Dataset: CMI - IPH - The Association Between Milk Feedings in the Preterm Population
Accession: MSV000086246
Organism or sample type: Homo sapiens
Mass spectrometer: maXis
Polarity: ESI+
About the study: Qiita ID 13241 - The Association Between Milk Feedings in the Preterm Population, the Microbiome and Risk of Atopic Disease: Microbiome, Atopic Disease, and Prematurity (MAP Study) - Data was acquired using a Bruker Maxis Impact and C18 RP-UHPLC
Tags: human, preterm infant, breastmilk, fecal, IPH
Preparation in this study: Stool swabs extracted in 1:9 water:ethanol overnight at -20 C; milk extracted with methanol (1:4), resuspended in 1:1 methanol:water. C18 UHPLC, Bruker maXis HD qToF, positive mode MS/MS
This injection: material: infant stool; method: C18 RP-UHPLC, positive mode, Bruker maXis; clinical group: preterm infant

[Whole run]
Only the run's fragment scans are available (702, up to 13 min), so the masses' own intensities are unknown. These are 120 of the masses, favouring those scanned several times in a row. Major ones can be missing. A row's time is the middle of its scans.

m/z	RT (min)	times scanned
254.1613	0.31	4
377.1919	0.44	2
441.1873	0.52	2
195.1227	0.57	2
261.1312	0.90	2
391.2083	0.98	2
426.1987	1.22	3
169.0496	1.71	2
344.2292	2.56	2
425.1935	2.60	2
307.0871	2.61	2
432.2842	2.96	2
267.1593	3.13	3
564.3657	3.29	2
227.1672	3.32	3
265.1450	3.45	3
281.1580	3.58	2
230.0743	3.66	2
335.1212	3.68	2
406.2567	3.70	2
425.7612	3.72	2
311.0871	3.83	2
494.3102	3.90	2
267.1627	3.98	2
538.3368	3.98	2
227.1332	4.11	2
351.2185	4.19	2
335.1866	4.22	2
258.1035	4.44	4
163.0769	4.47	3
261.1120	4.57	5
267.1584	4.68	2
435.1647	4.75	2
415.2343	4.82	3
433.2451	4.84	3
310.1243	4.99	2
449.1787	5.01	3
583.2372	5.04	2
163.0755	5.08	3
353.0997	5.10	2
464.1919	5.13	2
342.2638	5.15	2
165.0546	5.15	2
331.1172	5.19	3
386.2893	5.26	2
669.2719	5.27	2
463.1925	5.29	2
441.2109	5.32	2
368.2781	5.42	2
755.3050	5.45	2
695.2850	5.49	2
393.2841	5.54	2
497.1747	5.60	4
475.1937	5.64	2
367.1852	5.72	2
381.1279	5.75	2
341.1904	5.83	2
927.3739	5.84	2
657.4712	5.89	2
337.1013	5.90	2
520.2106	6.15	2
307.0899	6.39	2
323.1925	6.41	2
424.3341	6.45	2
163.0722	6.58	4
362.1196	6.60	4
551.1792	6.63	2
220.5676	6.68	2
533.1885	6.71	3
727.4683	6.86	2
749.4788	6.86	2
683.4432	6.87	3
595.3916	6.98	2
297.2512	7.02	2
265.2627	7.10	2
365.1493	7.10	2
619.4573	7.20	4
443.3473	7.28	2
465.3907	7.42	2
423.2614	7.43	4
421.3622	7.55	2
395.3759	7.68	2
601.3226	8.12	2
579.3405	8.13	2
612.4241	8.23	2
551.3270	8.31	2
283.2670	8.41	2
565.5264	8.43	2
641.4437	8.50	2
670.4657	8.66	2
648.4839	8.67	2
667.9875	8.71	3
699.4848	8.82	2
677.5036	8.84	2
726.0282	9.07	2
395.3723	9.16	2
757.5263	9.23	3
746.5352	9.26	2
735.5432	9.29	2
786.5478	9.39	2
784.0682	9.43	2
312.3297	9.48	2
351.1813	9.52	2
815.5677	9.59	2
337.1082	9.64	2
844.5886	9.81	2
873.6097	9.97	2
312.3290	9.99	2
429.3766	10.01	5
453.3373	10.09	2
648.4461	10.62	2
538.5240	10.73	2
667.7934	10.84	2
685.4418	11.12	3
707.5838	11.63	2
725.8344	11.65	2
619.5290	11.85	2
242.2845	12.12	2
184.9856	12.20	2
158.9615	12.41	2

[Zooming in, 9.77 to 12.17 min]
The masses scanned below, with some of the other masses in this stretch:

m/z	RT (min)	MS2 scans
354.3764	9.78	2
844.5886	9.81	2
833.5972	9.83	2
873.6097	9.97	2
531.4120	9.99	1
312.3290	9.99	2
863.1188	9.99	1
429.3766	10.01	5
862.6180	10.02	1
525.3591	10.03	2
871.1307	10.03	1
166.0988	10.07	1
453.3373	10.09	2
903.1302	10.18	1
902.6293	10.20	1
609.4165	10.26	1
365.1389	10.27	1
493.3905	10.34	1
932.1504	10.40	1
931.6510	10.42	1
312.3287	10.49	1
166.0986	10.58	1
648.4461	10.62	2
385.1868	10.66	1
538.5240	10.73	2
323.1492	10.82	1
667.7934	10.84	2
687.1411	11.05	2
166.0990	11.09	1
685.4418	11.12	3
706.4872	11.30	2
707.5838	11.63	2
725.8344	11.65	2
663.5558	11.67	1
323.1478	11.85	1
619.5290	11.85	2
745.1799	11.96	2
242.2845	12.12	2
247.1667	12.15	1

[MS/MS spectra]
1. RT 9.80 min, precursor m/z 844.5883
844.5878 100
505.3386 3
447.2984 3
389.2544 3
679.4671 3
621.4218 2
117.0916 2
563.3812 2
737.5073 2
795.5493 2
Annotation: Formula: undetermined. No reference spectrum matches.

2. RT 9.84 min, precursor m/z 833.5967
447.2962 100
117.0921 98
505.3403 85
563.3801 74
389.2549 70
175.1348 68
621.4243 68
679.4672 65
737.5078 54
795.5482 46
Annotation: By mass alone: 117.0921 C6H13O2+. Formula: undetermined. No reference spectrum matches.

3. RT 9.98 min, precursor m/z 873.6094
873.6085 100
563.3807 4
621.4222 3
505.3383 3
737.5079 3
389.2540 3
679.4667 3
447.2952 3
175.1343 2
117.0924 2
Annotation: By mass alone: 117.0924 C6H13O2+. Formula: undetermined. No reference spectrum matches.

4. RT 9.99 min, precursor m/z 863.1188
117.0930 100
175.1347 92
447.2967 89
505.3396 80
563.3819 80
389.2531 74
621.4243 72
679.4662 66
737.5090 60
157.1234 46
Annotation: By mass alone: 157.1234 C9H17O2+. Formula: undetermined. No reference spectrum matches.

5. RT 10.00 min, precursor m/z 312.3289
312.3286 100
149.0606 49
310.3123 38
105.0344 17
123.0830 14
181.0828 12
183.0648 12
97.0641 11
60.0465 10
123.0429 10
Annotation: Best ion formula, uncertain: C20H42NO+.

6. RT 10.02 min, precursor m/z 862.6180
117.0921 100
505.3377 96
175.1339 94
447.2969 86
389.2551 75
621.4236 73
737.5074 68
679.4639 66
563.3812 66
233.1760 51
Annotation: By mass alone: 117.0921 C6H13O2+. Formula: undetermined. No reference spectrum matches.

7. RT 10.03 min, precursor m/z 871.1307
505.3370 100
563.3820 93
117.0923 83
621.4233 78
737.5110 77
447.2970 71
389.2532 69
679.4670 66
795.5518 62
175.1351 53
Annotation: By mass alone: 117.0923 C6H13O2+. Formula: undetermined. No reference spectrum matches.

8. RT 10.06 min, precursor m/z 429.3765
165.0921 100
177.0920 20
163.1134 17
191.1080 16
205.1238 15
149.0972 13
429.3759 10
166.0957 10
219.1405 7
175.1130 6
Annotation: Composition C29H49O2+; not identified further. Class: Prenol lipids.
Ranked candidates:
  Cc1c(C)c2c(c(C)c1O)C=CC(C)(CCCC(C)CCCC(C)CCCC(C)C)O2 as [M+H]+ (12%)
  Tocopherylquinone, CC1=C(C)C(=O)C(CCC(C)(O)CCCC(C)CCCC(C)CCCC(C)C)=C(C)C1=O as [M+H-H2O]+ (9%)
  Cc1c(C)c2c(c(C)c1O)CCC(C)(CCCC(C)CCCC(C)CCCC(C)(C)O)O2 as [M+H-H2O]+ (4%)
  13-hydroxy-alpha-tocopherol, Cc1c(C)c2c(c(C)c1O)CCC(C)(CCCC(C)CCCC(C)CCCC(C)CO)O2 as [M+H-H2O]+ (3%)
  none of these (72%)
Assigned peaks:
  429.3759 C29H49O2+ precursor
  205.1238 C13H17O2+
  191.1080 C12H15O2+
  177.0920 C11H13O2+
  175.1130 C12H15O+
  165.0921 C10H13O2+
  163.1134 C11H15O+
  149.0972 C10H13O+

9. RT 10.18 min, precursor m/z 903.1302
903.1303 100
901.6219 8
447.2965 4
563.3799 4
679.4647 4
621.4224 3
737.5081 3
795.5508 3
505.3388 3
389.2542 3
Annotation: Formula: undetermined. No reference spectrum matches.

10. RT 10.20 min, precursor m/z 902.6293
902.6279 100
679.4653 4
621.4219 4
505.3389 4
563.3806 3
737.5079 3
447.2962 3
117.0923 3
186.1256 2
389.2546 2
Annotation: By mass alone: 117.0923 C6H13O2+. Formula: undetermined. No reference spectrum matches.

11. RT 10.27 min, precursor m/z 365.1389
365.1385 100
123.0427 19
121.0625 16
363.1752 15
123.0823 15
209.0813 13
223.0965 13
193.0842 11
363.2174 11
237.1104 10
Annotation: Formula: undetermined. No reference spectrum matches.

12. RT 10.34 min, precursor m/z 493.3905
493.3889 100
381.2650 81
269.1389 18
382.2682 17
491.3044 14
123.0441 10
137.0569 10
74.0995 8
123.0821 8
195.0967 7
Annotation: Formula: undetermined. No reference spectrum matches.

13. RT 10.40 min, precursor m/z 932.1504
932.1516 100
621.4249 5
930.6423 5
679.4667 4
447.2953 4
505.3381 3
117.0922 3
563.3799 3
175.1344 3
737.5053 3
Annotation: By mass alone: 117.0922 C6H13O2+. Formula: undetermined. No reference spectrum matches.

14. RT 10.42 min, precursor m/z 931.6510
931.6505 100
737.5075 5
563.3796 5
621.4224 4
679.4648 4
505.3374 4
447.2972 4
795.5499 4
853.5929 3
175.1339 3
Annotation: Formula: undetermined. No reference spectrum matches.

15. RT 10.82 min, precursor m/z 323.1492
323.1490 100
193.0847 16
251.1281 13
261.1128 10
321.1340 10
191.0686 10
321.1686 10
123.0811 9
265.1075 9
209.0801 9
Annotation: Best ion formula, uncertain: C17H23O6+. This scan alone may not settle the call.
Assigned peaks:
  323.1490 C17H23O6+ precursor
  265.1075 C14H17O5+
  261.1128 C15H17O4+
  251.1281 C14H19O4+
  209.0801 C11H13O4+
  123.0811 C8H11O+

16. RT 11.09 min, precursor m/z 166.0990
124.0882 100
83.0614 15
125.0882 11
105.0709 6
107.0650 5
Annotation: Best ion formula, uncertain: C8H12N3O+.
Assigned peaks:
  124.0882 C6H10N3+
  83.0614 C4H7N2+

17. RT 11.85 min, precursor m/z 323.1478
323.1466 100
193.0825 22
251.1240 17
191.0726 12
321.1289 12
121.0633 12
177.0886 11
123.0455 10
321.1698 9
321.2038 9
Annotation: Best ion formula, uncertain: C15H24NaO6+. The call may need more than this one scan.

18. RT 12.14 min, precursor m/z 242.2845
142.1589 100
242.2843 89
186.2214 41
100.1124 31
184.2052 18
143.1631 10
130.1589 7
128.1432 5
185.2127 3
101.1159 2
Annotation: Tetrabutylammonium, CCCC[N+](CCCC)(CCCC)CCCC; C16H36N, [M]+. No standard was run. Class: Organonitrogen compounds.
Ranked candidates for C16H36N [M]+:
  Tetrabutylammonium, CCCC[N+](CCCC)(CCCC)CCCC (97%)
  none of these (3%)
Assigned peaks:
  242.2843 C16H36N+ precursor
  186.2214 C12H28N+
  142.1589 C9H20N+
  130.1589 C8H20N+
  128.1432 C8H18N+
  100.1124 C6H14N+

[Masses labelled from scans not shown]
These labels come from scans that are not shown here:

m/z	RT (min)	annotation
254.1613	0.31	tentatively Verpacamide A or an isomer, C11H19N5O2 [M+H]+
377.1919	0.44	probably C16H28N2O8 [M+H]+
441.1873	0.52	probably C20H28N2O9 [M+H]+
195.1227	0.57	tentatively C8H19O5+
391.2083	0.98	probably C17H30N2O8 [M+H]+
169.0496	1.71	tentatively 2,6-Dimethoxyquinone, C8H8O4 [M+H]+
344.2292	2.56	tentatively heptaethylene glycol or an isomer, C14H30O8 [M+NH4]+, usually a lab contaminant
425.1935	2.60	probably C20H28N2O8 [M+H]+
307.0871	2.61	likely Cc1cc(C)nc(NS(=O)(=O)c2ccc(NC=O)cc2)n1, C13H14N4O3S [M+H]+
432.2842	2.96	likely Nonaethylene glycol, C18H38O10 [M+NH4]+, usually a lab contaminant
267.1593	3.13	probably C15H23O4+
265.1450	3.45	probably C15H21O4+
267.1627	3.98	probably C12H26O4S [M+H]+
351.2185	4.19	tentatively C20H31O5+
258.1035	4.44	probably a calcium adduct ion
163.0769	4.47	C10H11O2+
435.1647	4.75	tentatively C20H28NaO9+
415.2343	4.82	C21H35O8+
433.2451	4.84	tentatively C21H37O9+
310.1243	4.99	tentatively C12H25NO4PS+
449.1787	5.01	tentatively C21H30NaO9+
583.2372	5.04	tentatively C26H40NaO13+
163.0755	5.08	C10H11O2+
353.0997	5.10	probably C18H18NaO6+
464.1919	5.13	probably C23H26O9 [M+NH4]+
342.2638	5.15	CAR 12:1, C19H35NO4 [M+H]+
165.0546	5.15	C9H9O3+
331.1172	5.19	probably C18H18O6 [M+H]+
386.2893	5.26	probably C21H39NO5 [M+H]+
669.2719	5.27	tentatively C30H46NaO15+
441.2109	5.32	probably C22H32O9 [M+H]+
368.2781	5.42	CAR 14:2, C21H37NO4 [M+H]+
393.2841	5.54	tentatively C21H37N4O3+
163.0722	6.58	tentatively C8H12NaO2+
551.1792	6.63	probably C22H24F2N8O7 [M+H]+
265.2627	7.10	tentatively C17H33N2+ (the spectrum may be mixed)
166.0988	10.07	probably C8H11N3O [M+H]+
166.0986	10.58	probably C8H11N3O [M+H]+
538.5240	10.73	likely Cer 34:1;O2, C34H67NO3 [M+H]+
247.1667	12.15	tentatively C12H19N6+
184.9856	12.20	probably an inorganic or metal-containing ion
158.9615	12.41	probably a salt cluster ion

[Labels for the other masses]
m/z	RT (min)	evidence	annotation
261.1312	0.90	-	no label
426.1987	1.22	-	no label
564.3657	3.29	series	probably a PEG-type polymer or detergent, in a series with steps of C2H4O
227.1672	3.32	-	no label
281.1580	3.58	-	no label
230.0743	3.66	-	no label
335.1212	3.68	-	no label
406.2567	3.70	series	probably a PEG-type polymer or detergent, in a series with steps of C2H4O
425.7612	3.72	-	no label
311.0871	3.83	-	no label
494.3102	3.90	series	probably a PEG-type polymer or detergent, in a series with steps of C2H4O
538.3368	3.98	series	probably a PEG-type polymer or detergent, in a series with steps of C2H4O
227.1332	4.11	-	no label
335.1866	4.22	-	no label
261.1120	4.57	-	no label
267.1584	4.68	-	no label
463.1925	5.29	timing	probably [M+Na]+ of the molecule that gives 441.2109 (C22H32O9)
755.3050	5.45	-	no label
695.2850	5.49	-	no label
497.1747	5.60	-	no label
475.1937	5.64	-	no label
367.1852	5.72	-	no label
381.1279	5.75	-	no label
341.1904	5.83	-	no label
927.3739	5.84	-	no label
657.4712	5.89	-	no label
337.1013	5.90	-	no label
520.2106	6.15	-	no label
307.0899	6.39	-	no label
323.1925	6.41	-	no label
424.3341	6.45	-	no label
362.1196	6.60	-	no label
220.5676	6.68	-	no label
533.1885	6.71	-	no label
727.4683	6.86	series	probably a PEG-type polymer or detergent, in a series with steps of C2H4O
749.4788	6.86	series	probably a PEG-type polymer or detergent, in a series with steps of C2H4O
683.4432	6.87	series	probably a PEG-type polymer or detergent, in a series with steps of C2H4O
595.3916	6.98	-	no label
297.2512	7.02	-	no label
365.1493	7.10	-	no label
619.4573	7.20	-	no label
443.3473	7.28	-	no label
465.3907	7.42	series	probably a PEG-type polymer or detergent, in a series with steps of C2H4O
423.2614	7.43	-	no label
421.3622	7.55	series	probably a PEG-type polymer or detergent, in a series with steps of C2H4O
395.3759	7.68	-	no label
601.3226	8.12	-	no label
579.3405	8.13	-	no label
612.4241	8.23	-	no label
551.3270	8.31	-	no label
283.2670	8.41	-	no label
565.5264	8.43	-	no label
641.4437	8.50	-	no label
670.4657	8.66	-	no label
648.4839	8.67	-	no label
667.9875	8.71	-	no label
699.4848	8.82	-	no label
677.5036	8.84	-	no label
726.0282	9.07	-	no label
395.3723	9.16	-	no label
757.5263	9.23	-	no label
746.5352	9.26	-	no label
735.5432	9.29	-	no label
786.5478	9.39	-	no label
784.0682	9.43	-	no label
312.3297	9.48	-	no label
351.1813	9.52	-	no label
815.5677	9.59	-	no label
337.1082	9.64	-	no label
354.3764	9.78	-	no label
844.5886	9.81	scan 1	no label
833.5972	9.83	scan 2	no label
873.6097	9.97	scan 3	no label
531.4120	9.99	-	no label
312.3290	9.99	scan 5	tentatively C20H42NO+
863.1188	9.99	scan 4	no label
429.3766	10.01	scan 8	C29H49O2+
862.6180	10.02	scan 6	no label
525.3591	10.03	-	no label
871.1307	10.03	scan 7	no label
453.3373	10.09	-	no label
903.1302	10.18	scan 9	no label
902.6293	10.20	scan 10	no label
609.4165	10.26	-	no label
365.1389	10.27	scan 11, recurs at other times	no label (perhaps background, or a peak's tail)
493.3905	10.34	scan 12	no label
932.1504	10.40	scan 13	no label
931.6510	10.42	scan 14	no label
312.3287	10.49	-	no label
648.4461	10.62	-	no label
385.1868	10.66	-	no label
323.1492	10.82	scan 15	tentatively C17H23O6+
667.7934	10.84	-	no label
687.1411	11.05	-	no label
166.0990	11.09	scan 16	tentatively C8H12N3O+
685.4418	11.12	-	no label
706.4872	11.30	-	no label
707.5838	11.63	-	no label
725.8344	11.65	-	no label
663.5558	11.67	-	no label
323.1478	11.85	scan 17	tentatively C15H24NaO6+
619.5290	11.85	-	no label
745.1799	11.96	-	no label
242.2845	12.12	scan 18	Tetrabutylammonium, C16H36N [M]+, usually a lab contaminant

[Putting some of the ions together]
- At 5.32 min, 2 masses probably come from one molecule, C22H32O9: 441.2109 [M+H]+ and 463.1925 [M+Na]+.